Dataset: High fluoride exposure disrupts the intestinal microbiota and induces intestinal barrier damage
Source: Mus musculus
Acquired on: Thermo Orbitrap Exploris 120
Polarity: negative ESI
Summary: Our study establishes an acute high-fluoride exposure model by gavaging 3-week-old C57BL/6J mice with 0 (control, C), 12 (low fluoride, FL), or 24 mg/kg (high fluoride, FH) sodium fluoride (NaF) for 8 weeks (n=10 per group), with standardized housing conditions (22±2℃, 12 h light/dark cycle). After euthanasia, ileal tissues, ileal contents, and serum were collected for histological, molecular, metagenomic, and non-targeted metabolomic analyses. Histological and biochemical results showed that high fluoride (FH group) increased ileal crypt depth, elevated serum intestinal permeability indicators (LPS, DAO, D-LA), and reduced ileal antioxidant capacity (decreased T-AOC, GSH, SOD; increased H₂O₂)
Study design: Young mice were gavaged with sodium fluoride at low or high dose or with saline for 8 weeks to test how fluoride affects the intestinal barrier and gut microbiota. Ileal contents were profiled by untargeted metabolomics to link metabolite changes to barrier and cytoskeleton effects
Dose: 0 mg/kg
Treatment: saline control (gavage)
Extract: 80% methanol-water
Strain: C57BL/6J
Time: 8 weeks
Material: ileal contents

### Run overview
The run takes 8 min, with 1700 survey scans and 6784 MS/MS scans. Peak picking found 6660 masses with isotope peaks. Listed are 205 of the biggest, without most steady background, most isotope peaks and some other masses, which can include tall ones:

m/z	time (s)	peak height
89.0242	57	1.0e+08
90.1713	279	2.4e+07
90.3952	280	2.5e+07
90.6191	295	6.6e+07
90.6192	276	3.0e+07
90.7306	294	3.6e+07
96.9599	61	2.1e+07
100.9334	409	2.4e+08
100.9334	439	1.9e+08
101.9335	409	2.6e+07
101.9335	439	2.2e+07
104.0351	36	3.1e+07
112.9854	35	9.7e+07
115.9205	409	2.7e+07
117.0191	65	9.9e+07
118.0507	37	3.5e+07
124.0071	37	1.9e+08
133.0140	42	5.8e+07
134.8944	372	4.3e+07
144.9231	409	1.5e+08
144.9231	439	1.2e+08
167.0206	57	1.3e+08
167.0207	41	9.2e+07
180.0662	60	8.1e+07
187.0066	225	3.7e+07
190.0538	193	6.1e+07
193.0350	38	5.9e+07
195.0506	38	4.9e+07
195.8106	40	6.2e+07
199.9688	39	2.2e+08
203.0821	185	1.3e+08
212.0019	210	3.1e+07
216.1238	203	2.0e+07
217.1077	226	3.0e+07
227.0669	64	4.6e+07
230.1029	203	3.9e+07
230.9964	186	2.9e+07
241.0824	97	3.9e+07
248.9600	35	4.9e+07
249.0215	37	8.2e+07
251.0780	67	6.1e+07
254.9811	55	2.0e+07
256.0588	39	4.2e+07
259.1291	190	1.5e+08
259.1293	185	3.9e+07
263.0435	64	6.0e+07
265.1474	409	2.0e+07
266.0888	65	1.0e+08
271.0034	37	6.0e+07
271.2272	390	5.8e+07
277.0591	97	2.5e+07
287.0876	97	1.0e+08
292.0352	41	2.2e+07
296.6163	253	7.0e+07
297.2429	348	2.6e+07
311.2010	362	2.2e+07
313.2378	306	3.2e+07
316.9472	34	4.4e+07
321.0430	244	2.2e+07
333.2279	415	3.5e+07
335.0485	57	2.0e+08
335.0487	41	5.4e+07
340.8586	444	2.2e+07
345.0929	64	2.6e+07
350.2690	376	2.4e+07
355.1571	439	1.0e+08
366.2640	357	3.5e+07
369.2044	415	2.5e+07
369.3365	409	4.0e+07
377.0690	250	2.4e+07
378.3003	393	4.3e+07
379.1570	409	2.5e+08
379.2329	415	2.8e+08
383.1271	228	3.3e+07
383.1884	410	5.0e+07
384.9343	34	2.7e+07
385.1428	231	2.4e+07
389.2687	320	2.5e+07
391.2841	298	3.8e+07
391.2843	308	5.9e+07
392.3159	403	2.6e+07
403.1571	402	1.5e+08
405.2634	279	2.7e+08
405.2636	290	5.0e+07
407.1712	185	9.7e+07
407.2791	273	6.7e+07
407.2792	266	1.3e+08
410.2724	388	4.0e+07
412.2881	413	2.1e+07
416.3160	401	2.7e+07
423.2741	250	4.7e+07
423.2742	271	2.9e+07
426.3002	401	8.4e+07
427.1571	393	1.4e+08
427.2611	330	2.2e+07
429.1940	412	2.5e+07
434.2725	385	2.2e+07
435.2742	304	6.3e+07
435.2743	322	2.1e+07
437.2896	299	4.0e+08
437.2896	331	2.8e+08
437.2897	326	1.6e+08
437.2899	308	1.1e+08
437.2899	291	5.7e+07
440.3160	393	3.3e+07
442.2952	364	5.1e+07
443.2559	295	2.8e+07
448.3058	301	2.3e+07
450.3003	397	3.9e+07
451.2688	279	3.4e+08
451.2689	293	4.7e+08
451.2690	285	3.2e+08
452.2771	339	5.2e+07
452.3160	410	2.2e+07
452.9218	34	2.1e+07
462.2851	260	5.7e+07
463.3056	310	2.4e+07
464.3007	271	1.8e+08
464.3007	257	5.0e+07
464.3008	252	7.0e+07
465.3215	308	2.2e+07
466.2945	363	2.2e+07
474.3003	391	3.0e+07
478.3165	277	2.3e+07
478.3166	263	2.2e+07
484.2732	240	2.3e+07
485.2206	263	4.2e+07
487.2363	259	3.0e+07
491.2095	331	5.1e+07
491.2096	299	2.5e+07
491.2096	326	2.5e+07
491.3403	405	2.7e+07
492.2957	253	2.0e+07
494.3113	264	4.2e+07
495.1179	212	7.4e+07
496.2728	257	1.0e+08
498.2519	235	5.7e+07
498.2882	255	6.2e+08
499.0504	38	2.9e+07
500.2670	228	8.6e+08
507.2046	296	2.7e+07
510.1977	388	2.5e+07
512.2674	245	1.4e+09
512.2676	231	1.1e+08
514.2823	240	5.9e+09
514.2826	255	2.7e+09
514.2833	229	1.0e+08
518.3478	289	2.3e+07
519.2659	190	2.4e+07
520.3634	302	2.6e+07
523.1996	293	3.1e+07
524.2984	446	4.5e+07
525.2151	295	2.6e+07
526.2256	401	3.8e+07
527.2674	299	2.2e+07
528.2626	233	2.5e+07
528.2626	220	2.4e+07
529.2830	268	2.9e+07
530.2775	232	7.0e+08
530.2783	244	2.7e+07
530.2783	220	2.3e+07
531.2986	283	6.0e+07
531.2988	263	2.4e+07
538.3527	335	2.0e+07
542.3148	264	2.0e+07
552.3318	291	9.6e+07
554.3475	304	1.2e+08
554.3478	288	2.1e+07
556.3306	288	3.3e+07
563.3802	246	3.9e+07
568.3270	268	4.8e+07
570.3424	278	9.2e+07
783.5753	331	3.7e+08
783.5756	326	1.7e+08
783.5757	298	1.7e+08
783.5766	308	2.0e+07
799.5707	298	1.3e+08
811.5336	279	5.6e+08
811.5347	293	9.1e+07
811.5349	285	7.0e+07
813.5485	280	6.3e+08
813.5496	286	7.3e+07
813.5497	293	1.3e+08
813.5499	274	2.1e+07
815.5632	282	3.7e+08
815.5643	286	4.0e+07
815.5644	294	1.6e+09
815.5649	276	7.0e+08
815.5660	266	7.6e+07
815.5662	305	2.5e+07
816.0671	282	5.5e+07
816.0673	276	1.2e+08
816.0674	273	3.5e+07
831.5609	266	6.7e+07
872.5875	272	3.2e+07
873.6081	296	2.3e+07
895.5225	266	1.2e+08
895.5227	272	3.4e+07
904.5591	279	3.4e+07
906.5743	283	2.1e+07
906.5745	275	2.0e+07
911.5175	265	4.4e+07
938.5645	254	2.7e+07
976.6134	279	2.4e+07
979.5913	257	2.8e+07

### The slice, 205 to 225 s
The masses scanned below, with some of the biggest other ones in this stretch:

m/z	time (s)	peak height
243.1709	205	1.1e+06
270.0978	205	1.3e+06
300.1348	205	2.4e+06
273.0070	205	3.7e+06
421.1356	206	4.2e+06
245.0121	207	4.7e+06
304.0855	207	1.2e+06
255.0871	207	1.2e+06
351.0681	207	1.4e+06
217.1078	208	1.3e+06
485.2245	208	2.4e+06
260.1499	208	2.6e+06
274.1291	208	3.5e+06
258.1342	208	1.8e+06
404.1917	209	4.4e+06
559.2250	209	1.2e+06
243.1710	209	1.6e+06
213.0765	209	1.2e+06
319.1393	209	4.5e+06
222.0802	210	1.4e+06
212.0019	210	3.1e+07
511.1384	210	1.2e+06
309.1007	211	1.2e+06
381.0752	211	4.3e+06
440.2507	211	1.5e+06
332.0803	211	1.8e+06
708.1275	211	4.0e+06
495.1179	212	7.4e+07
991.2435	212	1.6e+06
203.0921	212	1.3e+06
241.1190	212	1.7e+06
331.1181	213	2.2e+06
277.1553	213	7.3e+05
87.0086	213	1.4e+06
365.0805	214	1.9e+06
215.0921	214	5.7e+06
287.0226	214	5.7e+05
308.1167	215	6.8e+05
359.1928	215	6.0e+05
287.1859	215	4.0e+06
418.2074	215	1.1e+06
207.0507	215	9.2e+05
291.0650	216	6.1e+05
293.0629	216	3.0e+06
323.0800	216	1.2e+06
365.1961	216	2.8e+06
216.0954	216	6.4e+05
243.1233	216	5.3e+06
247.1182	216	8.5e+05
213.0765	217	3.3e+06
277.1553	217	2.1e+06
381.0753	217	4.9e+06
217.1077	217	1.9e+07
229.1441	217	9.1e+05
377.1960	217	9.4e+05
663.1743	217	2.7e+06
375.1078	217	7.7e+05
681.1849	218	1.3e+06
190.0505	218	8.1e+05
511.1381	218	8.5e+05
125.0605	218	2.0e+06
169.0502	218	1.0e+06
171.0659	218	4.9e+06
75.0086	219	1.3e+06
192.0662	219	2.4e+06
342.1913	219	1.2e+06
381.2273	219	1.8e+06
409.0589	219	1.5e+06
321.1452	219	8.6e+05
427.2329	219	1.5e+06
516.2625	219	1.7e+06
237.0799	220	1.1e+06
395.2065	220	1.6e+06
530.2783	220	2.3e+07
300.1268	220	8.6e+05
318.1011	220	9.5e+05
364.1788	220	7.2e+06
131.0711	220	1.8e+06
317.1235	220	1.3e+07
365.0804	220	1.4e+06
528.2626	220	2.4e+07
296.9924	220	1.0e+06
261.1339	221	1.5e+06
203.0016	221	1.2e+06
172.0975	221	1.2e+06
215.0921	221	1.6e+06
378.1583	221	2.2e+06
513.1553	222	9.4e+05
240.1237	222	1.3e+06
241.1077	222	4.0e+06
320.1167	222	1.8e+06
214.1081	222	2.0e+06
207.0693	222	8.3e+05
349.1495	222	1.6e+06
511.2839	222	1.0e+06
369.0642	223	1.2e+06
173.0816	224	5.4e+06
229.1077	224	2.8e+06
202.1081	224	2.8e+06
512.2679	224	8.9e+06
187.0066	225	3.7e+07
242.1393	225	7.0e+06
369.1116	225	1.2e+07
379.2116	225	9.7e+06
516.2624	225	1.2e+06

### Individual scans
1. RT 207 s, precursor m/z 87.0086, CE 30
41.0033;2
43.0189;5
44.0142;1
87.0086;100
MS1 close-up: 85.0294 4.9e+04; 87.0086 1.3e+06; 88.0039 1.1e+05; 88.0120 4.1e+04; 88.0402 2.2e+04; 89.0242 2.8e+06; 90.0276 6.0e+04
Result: Composition C3H3O3-; not identified further.
Fragment ions:
m/z 87.0086 C3H3O3- (precursor)
m/z 43.0189 C2H3O- (loss of CO2)
m/z 41.0033 C2HO- (loss of CH2O2)

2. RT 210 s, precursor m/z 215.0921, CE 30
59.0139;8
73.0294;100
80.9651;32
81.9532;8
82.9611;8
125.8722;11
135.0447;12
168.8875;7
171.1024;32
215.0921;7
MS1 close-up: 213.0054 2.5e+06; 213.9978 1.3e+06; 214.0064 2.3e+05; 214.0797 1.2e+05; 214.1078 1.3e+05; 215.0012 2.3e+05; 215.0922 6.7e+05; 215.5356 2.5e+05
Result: Composition C10H15O5-; not identified further.
Fragment ions:
m/z 215.0921 C10H15O5- (precursor)
m/z 171.1024 C9H15O3- (loss of CO2)
m/z 135.0447 C8H7O2-
m/z 73.0294 C3H5O2- (loss of C7H10O3)
m/z 59.0139 C2H3O2- (loss of C8H12O3)

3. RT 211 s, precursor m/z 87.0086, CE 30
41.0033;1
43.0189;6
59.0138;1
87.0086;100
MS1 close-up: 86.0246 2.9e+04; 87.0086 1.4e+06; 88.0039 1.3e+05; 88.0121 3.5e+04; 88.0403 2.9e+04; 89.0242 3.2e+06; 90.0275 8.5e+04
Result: Composition C3H3O3-; not identified further. Possibly formed in the source.
Fragment ions:
m/z 87.0086 C3H3O3- (precursor)
m/z 59.0138 C2H3O2- (loss of CO)
m/z 43.0189 C2H3O- (loss of CO2)
m/z 41.0033 C2HO- (loss of CH2O2)

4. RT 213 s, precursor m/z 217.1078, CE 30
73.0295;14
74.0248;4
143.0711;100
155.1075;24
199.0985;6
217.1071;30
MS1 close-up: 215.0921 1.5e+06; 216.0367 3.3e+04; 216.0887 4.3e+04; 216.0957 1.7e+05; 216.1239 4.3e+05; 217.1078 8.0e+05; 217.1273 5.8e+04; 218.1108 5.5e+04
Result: Composition C10H17O5-; not identified further.
Fragment ions:
m/z 217.1071 C10H17O5- (precursor)
m/z 155.1075 C9H15O2- (loss of CH2O3)
m/z 143.0711 C7H11O3- (loss of C3H6O2)
m/z 73.0295 C3H5O2- (loss of C7H12O3)

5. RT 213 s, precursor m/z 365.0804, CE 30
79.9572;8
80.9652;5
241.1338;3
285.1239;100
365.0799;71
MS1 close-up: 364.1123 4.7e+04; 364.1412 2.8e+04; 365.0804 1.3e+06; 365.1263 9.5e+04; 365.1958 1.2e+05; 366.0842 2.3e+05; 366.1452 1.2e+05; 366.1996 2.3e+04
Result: C16H17N2O6S-; most likely C16H18N2O6S as [M-H]-. No structure assigned.
Fragment ions:
m/z 365.0799 C16H17N2O6S- (precursor)
m/z 285.1239 C16H17N2O3- (loss of SO3)
m/z 80.9652 HO3S-

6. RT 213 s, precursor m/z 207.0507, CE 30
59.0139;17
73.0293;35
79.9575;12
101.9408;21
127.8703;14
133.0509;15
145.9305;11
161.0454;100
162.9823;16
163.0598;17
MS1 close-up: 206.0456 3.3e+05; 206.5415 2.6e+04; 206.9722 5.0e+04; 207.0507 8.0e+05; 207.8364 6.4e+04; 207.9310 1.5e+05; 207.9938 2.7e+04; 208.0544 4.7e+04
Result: Composition C7H11O7-; not identified further.
Fragment ions:
m/z 161.0454 C6H9O5- (loss of CH2O2)
m/z 133.0509 C5H9O4- (loss of C2H2O3)
m/z 73.0293 C3H5O2- (loss of C4H6O5)
m/z 59.0139 C2H3O2- (loss of C5H8O5)

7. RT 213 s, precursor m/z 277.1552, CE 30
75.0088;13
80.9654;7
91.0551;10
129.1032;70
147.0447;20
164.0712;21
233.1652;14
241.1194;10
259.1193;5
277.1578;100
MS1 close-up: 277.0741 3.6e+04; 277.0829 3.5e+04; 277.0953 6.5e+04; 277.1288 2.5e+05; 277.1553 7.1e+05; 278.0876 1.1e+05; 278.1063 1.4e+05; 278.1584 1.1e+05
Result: Level 3: C15H22N2O3 | [M-H]- | H-Leu-Phe-OH or isomer | CC(C)CC(N)C(=O)NC(Cc1ccccc1)C(=O)O.
Fragment ions:
m/z 277.1578 C15H21N2O3- (precursor)
m/z 233.1652 C14H21N2O- (loss of CO2)
m/z 164.0712 C9H10NO2- (loss of C6H11NO)
m/z 147.0447 C9H7O2- (loss of C6H14N2O)
m/z 129.1032 C6H13N2O- (loss of C9H8O2)
m/z 91.0551 C7H7- (loss of C8H14N2O3)

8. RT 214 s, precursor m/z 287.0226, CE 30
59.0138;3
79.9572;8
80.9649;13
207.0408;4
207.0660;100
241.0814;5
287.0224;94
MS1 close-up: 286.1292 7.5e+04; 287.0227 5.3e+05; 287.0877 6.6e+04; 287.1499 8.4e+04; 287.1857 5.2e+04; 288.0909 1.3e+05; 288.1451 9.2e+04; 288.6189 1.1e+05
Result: C11H11O7S-; most likely C11H12O7S as [M-H]-. No structure assigned.
Fragment ions:
m/z 287.0224 C11H11O7S- (precursor)
m/z 207.0660 C11H11O4- (loss of SO3)
m/z 80.9649 HO3S-
Possible structures for C11H12O7S [M-H]- (probability):
O=C1CCC(Cc2ccc(OS(=O)(=O)O)c(O)c2)O1: 0.21
O=C1CCC(Cc2ccc(O)c(OS(=O)(=O)O)c2)O1: 0.12
none of these: 0.67

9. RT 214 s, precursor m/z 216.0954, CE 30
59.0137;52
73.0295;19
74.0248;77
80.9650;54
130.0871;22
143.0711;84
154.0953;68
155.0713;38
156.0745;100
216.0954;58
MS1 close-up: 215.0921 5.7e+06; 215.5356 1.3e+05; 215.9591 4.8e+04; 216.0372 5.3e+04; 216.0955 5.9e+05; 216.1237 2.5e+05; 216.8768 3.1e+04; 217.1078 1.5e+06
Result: Composition C10H15O5-; not identified further. What was isolated is the M+1 isotope of that ion. The spectrum may be mixed.

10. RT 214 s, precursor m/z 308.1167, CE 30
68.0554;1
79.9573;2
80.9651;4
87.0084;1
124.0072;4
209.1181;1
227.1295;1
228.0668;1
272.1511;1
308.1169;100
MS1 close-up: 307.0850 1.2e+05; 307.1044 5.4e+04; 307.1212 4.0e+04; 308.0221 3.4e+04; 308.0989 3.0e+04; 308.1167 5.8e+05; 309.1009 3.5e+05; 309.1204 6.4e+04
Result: C12H22NO6S-; most likely C12H23NO6S as [M-H]-. No structure assigned. Class: Fatty Acyls.
Fragment ions:
m/z 308.1169 C12H22NO6S- (precursor)
m/z 209.1181 C12H17O3-
m/z 124.0072 C2H6NO3S- (loss of C10H16O3)
m/z 87.0084 C3H3O3-
m/z 80.9651 HO3S-
Possible structures for C12H23NO6S [M-H]- (probability):
O=C(O)CCCCCCCCC(=O)NCCS(=O)(=O)O (in silico): 0.13
none of these: 0.87

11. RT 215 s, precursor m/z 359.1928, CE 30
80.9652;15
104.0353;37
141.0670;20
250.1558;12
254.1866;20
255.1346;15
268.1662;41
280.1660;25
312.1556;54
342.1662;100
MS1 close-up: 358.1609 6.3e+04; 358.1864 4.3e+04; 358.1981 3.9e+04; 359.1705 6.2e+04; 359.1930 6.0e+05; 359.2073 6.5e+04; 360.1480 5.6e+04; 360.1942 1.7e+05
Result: C15H27N4O6-; most likely C15H28N4O6 as [M-H]-. No structure assigned.
Fragment ions:
m/z 342.1662 C15H24N3O6- (loss of NH3)
m/z 312.1556 C14H22N3O5- (loss of CH5NO)
m/z 280.1660 C14H22N3O3- (loss of CH5NO3)
m/z 268.1662 C13H22N3O3- (loss of C2H5NO3)
m/z 255.1346 C12H19N2O4- (loss of C3H8N2O2)
m/z 254.1866 C13H24N3O2- (loss of C2H3NO4)
m/z 250.1558 C13H20N3O2- (loss of C2H7NO4)
m/z 141.0670 C6H9N2O2-
m/z 104.0353 C3H6NO3-

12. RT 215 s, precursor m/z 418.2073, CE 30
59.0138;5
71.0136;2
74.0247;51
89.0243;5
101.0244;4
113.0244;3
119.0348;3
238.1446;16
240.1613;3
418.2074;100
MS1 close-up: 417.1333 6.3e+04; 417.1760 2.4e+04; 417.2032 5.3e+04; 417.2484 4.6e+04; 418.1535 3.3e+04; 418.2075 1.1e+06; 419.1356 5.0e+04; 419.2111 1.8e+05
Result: C19H32NO9-; most likely C19H33NO9 as [M-H]-. No structure assigned.
Fragment ions:
m/z 418.2074 C19H32NO9- (precursor)
m/z 238.1446 C13H20NO3- (loss of C6H12O6)
m/z 119.0348 C4H7O4-
m/z 113.0244 C5H5O3-
m/z 101.0244 C4H5O3-
m/z 89.0243 C3H5O3-
m/z 74.0247 C2H4NO2-
m/z 71.0136 C3H3O2-
m/z 59.0138 C2H3O2-

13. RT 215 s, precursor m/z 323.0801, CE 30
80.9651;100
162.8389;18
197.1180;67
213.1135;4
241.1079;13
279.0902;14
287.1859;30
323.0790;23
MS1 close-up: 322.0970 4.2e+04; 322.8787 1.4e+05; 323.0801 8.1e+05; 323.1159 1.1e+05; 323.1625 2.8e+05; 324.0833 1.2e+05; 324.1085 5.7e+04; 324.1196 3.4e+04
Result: C12H19O8S-; most likely C12H20O8S as [M-H]-. No structure assigned.
Fragment ions:
m/z 323.0790 C12H19O8S- (precursor)
m/z 279.0902 C11H19O6S- (loss of CO2)
m/z 241.1079 C12H17O5- (loss of H2O3S)
m/z 213.1135 C11H17O4- (loss of CH2O4S)
m/z 197.1180 C11H17O3- (loss of CH2O5S)
m/z 80.9651 HO3S-

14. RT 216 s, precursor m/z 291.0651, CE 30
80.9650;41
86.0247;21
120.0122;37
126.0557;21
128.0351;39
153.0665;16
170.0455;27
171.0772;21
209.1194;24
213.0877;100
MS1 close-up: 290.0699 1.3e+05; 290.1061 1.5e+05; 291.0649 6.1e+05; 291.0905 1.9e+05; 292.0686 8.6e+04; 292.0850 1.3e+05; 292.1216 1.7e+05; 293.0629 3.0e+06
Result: Composition C10H15N2O6S-; not identified further.
Fragment ions:
m/z 213.0877 C9H13N2O4- (loss of CH2O2S)
m/z 171.0772 C7H11N2O3- (loss of C3H4O3S)
m/z 170.0455 C7H8NO4- (loss of C3H7NO2S)
m/z 153.0665 C7H9N2O2- (loss of C3H6O4S)
m/z 128.0351 C5H6NO3- (loss of C5H9NO3S)
m/z 126.0557 C6H8NO2- (loss of C4H7NO4S)
m/z 120.0122 C3H6NO2S- (loss of C7H9NO4)
m/z 86.0247 C3H4NO2-
m/z 80.9650 HO3S-

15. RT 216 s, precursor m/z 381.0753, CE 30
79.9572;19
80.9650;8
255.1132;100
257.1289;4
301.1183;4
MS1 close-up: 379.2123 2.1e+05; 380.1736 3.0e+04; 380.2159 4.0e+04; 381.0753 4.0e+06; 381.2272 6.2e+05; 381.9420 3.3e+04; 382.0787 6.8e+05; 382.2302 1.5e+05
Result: Formula only (level 4): C16H18N2O7S, [M-H]-.
Fragment ions:
m/z 301.1183 C16H17N2O4- (loss of SO3)
m/z 257.1289 C15H17N2O2- (loss of CO5S)
m/z 255.1132 C15H15N2O2- (loss of CH2O5S)
m/z 80.9650 HO3S-

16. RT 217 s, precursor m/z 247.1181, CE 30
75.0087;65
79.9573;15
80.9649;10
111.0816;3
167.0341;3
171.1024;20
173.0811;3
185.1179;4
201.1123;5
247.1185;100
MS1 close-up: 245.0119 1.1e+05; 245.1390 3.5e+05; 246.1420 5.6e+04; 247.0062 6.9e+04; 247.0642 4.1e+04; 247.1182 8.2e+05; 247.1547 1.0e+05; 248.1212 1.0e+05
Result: Level 3: C11H20O6 | [M-H]- | O=C(O)CCCCCCCC(O)C(O)C(=O)O or isomer.
Fragment ions:
m/z 247.1185 C11H19O6- (precursor)
m/z 201.1123 C10H17O4- (loss of CH2O2)
m/z 185.1179 C10H17O3- (loss of CH2O3)
m/z 171.1024 C9H15O3- (loss of C2H4O3)
m/z 75.0087 C2H3O3- (loss of C9H16O3)

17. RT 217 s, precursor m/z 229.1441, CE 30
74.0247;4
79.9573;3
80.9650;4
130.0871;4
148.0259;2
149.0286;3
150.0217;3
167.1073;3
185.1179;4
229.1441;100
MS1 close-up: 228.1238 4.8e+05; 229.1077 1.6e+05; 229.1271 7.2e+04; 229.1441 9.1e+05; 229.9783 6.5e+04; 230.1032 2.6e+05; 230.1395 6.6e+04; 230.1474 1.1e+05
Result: Composition C12H21O4-; not identified further. Possibly formed in the source.

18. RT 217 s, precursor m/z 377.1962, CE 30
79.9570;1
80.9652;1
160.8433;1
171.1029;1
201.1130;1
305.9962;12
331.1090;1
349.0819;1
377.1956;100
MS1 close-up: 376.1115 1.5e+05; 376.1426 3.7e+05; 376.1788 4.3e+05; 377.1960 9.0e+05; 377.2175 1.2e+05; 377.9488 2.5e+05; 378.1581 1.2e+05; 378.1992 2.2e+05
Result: Best ion formula, uncertain: C21H29O6-. This scan alone may not settle the call.

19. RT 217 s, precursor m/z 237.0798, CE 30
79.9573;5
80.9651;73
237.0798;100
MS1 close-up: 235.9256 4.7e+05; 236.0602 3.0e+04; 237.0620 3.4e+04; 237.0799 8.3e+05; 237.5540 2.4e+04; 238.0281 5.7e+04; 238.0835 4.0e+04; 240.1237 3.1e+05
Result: C9H17O5S-; most likely C9H18O5S as [M-H]-. No structure assigned.
Fragment ions:
m/z 237.0798 C9H17O5S- (precursor)
m/z 80.9651 HO3S- (loss of C9H16O2)
Possible structures for C9H18O5S [M-H]- (probability):
CCCCCCOC(=O)CCS(=O)(=O)O (in silico): 0.05
1-hydroxy-3-oxononane-1-sulfonic acid, CCCCCCC(=O)CC(O)S(=O)(=O)O: 0.04
CCCCCCC(CC(=O)O)S(=O)(=O)O (in silico): 0.03
none of these: 0.88

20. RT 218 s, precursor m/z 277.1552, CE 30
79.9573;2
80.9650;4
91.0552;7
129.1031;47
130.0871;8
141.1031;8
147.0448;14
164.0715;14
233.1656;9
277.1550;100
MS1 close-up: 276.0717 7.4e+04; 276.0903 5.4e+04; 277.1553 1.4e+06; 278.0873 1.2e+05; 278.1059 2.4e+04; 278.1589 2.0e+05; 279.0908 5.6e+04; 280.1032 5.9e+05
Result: Composition C15H21N2O3-; not identified further. Class: Carboxylic acids and derivatives.
Fragment ions:
m/z 277.1550 C15H21N2O3- (precursor)
m/z 233.1656 C14H21N2O- (loss of CO2)
m/z 164.0715 C9H10NO2- (loss of C6H11NO)
m/z 147.0448 C9H7O2- (loss of C6H14N2O)
m/z 141.1031 C7H13N2O- (loss of C8H8O2)
m/z 130.0871 C6H12NO2- (loss of C9H9NO)
m/z 129.1031 C6H13N2O- (loss of C9H8O2)
m/z 91.0552 C7H7- (loss of C8H14N2O3)

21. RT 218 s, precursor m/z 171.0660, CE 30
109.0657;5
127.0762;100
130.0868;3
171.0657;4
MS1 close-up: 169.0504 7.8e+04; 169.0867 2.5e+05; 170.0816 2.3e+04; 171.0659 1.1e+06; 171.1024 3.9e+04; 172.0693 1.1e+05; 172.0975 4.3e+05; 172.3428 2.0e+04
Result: Composition C8H11O4-; not identified further. This ion alone may not settle the call.
Fragment ions:
m/z 171.0657 C8H11O4- (precursor)
m/z 127.0762 C7H11O2- (loss of CO2)
m/z 109.0657 C7H9O- (loss of CH2O3)

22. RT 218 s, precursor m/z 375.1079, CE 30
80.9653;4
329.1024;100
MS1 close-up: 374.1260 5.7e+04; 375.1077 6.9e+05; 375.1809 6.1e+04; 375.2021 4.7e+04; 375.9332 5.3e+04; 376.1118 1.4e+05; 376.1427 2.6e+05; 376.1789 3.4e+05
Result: Composition C19H19O8-; not identified further.
Fragment ions:
m/z 329.1024 C18H17O6- (loss of CH2O2)

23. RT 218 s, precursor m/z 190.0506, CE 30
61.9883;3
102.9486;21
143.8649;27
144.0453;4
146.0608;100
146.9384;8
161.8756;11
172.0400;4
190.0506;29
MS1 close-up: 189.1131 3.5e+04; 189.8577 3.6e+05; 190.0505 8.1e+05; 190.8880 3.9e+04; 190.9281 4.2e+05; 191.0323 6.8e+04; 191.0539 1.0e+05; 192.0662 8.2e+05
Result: C10H8NO3-; most likely C10H9NO3 as [M-H]-. No structure assigned.
Fragment ions:
m/z 190.0506 C10H8NO3- (precursor)
m/z 172.0400 C10H6NO2- (loss of H2O)
m/z 146.0608 C9H8NO- (loss of CO2)
Possible structures for C10H9NO3 [M-H]- (probability):
(2-oxo-2,3-dihydro-1H-indol-3-yl)acetic acid, O=C(O)CC1C(O)=Nc2ccccc21: 0.33
4-hydroxy-1,2-dihydroquinoline-2-carboxylic acid, O=C(O)C1C=C(O)c2ccccc2N1: 0.06
none of these: 0.61

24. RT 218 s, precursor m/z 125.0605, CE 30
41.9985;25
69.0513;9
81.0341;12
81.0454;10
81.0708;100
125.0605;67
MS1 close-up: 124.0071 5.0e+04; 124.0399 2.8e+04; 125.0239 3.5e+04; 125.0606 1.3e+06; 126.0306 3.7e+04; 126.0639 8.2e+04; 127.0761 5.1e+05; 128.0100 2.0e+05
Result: C7H9O2-; most likely C7H10O2 as [M-H]-. No structure assigned.
Fragment ions:
m/z 125.0605 C7H9O2- (precursor)
m/z 81.0708 C6H9- (loss of CO2)
m/z 81.0341 C5H5O- (loss of C2H4O)

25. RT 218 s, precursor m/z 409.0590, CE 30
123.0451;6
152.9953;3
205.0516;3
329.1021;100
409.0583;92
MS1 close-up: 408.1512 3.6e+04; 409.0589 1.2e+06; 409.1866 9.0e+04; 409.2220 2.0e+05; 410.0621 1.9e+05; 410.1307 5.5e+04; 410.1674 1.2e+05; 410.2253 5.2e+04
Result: C18H17O9S-; most likely C18H18O9S as [M-H]-. No structure assigned.
Fragment ions:
m/z 409.0583 C18H17O9S- (precursor)
m/z 329.1021 C18H17O6- (loss of SO3)
m/z 123.0451 C7H7O2-

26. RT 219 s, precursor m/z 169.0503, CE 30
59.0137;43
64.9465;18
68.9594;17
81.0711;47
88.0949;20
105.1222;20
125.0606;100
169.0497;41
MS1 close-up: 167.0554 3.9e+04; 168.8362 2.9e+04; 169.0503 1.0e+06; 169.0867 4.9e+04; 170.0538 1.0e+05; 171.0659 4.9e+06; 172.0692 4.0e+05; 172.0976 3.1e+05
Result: C8H9O4-; most likely C8H10O4 as [M-H]-. No structure assigned.
Fragment ions:
m/z 169.0497 C8H9O4- (precursor)
m/z 125.0606 C7H9O2- (loss of CO2)
m/z 81.0711 C6H9- (loss of C2O4)
m/z 59.0137 C2H3O2- (loss of C6H6O2)
Possible structures for C8H10O4 [M-H]- (probability):
cyclohex-4-ene-1,2-dicarboxylic acid, O=C(O)C1CC=CCC1C(=O)O: 0.19
3,4-Methyleneadipic acid, C=C(CC(=O)O)C(=C)CC(=O)O: 0.11
none of these: 0.70

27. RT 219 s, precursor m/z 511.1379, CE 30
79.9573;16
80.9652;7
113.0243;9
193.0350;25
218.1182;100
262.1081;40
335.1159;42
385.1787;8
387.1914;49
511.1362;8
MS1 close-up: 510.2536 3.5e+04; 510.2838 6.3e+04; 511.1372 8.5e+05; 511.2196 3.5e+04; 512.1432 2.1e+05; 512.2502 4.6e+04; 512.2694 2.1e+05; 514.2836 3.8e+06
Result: Tentative formulas, best first: C22H27N2O10S-, score 0.63. The first would be C22H28N2O10S as [M-H]-. Under C22H27N2O10S-: peaks explained: 387.1914 C21H27N2O5-, 335.1159 C14H23O7S-, 262.1081 C14H16NO4-, 218.1182 C13H16NO2-, 193.0350 C6H9O7-, 113.0243 C5H5O3-, 80.9652 HO3S-.

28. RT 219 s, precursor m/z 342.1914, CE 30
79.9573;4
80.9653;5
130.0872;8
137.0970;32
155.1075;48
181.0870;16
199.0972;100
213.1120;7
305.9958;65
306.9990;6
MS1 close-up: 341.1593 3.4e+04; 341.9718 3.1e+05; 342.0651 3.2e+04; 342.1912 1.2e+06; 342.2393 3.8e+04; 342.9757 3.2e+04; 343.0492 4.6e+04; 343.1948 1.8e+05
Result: Lipid CAR 10:2;O2 (C17H29NO6, [M-H]-); chains and positions are not fixed.
Fragment ions:
m/z 213.1120 C11H17O4- (loss of C6H11NO2)
m/z 199.0972 C10H15O4- (loss of C7H13NO2)
m/z 181.0870 C10H13O3- (loss of C7H15NO3)
m/z 155.1075 C9H15O2- (loss of C8H13NO4)
m/z 137.0970 C9H13O-
m/z 130.0872 C6H12NO2-

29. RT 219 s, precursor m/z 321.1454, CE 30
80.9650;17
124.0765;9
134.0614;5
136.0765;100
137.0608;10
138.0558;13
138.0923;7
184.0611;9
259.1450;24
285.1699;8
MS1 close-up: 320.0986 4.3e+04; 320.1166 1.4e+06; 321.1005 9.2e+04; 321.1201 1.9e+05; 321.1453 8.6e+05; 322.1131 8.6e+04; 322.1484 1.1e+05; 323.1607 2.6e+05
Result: C16H21N2O5-; most likely C16H22N2O5 as [M-H]-. No structure assigned.
Fragment ions:
m/z 259.1450 C15H19N2O2- (loss of CH2O3)
m/z 184.0611 C8H10NO4- (loss of C8H11NO)
m/z 138.0923 C8H12NO- (loss of C8H9NO4)
m/z 138.0558 C7H8NO2- (loss of C9H13NO3)
m/z 137.0608 C8H9O2- (loss of C8H12N2O3)
m/z 136.0765 C8H10NO- (loss of C8H11NO4)
m/z 134.0614 C8H8NO- (loss of C8H13NO4)
m/z 124.0765 C7H10NO- (loss of C9H11NO4)

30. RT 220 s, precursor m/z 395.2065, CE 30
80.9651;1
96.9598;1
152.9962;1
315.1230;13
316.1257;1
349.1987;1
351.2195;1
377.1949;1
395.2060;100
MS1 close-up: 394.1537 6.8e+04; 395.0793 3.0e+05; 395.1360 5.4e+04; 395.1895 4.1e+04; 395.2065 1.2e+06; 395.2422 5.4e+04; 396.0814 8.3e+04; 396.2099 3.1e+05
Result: Best ion formula, uncertain: C21H31O7-.
Fragment ions:
m/z 395.2060 C21H31O7- (precursor)
m/z 315.1230 C18H19O5-

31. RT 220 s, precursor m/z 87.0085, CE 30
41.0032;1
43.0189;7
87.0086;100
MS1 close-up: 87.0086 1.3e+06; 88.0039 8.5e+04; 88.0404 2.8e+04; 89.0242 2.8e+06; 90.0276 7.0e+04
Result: Composition C3H3O3-; not identified further.
Fragment ions:
m/z 87.0086 C3H3O3- (precursor)
m/z 43.0189 C2H3O- (loss of CO2)
m/z 41.0032 C2HO- (loss of CH2O2)

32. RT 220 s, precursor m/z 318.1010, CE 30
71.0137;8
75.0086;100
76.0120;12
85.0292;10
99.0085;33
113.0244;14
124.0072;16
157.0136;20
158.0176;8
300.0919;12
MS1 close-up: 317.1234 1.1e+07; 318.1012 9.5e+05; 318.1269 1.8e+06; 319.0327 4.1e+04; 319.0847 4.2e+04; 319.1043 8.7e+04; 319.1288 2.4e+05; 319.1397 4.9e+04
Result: Tentative formulas, best first: C13H20NO6S-, score 0.88. The first would be C13H21NO6S as [M-H]-. Under C13H20NO6S-: assigned product ions: 157.0136 C6H5O5-, 124.0072 C2H6NO3S-, 113.0244 C5H5O3-, 99.0085 C4H3O3-, 85.0292 C4H5O2-, 75.0086 C2H3O3-, 71.0137 C3H3O2-. The spectrum may be mixed.

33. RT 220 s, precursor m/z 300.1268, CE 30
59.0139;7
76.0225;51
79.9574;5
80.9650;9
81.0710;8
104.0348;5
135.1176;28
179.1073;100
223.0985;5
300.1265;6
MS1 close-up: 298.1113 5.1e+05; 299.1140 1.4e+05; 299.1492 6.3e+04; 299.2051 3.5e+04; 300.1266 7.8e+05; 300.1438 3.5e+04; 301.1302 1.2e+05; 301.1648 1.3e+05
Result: Tentative formulas, best first: C14H22NO4S-, score 0.88. The first would be C14H23NO4S as [M-H]-. Under C14H22NO4S-: peaks explained: 179.1073 C11H15O2-, 135.1176 C10H15-, 104.0348 C3H6NO3-, 81.0710 C6H9-, 80.9650 HO3S-, 76.0225 C2H6NS-, 59.0139 C2H3O2-.

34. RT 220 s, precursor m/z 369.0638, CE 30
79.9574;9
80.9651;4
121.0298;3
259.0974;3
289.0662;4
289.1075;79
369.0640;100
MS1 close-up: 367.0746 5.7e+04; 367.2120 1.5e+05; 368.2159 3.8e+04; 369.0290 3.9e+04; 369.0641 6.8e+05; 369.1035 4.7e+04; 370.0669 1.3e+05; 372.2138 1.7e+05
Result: Tentative formulas, best first: C16H17O8S-, score 0.33. Neutral losses: SO3 to 289.1075.

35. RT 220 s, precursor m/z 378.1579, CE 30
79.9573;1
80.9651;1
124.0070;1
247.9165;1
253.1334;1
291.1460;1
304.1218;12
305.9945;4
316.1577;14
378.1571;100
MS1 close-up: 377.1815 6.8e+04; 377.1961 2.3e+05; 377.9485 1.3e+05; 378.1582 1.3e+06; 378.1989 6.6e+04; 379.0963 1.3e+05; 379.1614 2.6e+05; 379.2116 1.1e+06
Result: Tentative formulas, best first: C18H25N3O4P-, score 0.44; C16H28NO7S-, score 0.18.

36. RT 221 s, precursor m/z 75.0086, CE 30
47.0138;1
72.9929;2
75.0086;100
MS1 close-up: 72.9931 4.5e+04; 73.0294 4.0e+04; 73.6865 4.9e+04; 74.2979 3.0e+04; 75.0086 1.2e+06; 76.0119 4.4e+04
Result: Composition C2H3O3-; not identified further. Possibly formed in the source.

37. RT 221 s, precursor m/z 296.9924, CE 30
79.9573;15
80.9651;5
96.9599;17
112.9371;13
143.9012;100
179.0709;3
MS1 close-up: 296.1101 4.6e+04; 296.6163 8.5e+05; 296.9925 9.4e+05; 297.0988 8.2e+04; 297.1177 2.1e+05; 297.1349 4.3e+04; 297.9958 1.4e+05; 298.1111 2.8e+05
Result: Likely inorganic or metal-containing ion. The spectrum may be mixed.

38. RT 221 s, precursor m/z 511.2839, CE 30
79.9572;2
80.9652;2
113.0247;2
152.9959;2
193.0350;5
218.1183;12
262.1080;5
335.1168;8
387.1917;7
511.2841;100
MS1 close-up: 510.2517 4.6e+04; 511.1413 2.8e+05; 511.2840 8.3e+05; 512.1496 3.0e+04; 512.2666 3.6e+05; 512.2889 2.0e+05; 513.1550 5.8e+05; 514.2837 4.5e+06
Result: No confident match or formula.

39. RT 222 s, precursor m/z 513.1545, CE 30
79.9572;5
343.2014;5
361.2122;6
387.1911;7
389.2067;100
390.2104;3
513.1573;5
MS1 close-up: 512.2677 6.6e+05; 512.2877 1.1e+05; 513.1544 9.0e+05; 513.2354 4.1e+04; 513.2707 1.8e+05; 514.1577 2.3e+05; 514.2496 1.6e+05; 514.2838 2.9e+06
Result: Tentative formulas, best first: C22H29N2O10S-, score 0.26.

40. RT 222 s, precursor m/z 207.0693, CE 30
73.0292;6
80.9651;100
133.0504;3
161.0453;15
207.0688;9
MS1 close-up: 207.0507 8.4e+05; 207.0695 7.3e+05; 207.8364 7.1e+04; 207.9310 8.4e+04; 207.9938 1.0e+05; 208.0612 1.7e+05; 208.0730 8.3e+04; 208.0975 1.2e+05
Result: Tentative formulas, best first: C8H15O4S-, score 0.85. The first would be C8H16O4S as [M-H]-. Under C8H15O4S-: assigned ions: 80.9651 HO3S-, 73.0292 C3H5O2-. The spectrum may be mixed.

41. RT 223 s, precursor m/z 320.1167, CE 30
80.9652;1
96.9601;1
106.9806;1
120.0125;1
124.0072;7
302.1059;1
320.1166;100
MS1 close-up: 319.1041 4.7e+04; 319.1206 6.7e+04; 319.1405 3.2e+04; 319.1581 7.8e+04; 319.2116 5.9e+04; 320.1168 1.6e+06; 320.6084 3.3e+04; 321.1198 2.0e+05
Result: A weak lead: FA 11:2;O2 amide of taurine, C13H23NO6S, [M-H]-.
Fragment ions:
m/z 320.1166 C13H22NO6S- (precursor)
m/z 302.1059 C13H20NO5S- (loss of H2O)
m/z 124.0072 C2H6NO3S- (loss of C11H16O3)
m/z 120.0125 C3H6NO2S-
m/z 106.9806 C2H3O3S-
m/z 96.9601 HO4S-
m/z 80.9652 HO3S-

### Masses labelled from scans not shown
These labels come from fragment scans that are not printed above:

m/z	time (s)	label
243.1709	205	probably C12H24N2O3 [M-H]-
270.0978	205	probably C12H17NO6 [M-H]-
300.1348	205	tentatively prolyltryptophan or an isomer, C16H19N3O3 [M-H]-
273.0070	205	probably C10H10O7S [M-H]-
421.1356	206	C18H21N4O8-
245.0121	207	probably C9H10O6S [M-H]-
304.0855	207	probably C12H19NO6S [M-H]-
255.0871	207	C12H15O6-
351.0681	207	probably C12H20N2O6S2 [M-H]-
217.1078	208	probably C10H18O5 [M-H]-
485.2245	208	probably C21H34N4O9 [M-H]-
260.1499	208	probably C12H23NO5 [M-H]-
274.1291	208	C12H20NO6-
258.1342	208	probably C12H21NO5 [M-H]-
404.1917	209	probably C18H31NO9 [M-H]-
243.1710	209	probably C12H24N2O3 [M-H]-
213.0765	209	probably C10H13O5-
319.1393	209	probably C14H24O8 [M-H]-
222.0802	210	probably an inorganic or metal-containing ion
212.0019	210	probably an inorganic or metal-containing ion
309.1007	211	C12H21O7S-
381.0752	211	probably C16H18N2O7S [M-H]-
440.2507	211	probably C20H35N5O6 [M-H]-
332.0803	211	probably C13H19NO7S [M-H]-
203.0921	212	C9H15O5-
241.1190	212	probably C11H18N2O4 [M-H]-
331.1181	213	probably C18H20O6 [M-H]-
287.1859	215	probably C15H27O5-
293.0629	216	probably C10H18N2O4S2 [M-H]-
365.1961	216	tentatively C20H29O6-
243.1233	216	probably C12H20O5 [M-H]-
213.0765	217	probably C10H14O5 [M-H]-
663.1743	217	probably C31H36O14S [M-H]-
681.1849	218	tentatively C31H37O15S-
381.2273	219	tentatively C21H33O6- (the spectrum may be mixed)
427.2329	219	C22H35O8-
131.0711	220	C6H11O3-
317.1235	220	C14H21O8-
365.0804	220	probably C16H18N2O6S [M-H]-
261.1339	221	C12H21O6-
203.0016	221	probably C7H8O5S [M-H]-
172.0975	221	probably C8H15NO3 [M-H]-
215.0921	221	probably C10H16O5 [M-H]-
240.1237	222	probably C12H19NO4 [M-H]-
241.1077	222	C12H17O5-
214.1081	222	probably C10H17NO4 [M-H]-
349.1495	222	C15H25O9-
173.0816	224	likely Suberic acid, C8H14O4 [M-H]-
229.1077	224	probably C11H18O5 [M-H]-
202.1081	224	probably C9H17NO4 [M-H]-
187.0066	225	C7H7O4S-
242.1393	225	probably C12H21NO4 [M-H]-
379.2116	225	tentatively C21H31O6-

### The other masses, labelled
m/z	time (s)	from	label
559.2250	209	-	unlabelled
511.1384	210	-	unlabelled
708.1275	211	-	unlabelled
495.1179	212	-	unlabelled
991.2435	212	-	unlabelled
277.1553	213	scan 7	tentatively H-Leu-Phe-OH or an isomer, C15H22N2O3 [M-H]-
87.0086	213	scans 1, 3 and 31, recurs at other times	C3H3O3- (perhaps background, or a peak's tail)
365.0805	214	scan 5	probably C16H18N2O6S [M-H]-
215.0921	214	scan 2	C10H15O5-
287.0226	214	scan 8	probably C11H12O7S [M-H]-
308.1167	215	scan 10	probably C12H23NO6S [M-H]-
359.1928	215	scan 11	probably C15H28N4O6 [M-H]-
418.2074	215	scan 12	probably C19H33NO9 [M-H]-
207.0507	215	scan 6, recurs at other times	C7H11O7- (perhaps background, or a peak's tail)
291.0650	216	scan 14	C10H15N2O6S-
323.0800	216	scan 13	probably C12H20O8S [M-H]-
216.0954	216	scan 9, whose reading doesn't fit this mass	unlabelled
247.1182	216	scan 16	tentatively O=C(O)CCCCCCCC(O)C(O)C(=O)O or an isomer, C11H20O6 [M-H]-
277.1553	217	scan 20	C15H21N2O3-
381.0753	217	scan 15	probably C16H18N2O7S [M-H]-
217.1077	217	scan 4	C10H17O5-
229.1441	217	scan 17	probably C12H21O4-
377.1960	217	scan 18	tentatively C21H29O6-
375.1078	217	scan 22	C19H19O8-
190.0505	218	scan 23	probably C10H9NO3 [M-H]-
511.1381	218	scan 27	unlabelled
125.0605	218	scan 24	probably C7H10O2 [M-H]-
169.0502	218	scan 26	probably C8H10O4 [M-H]-
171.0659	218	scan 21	probably C8H11O4-
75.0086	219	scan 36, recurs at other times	probably C2H3O3- (perhaps background, or a peak's tail)
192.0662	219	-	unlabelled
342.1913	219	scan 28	CAR 10:2;O2, C17H29NO6 [M-H]-
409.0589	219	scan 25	probably C18H18O9S [M-H]-
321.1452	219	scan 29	probably C16H22N2O5 [M-H]-
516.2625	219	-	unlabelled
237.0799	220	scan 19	probably C9H18O5S [M-H]-
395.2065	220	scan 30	tentatively C21H31O7-
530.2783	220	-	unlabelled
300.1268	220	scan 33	unlabelled
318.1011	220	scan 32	unlabelled
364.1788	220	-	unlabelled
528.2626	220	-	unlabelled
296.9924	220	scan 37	probably an inorganic or metal-containing ion
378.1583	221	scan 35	unlabelled
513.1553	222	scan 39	unlabelled
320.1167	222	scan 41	tentatively FA 11:2;O2 amide of taurine, C13H23NO6S [M-H]-
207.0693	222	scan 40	unlabelled
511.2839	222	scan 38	unlabelled
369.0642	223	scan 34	unlabelled
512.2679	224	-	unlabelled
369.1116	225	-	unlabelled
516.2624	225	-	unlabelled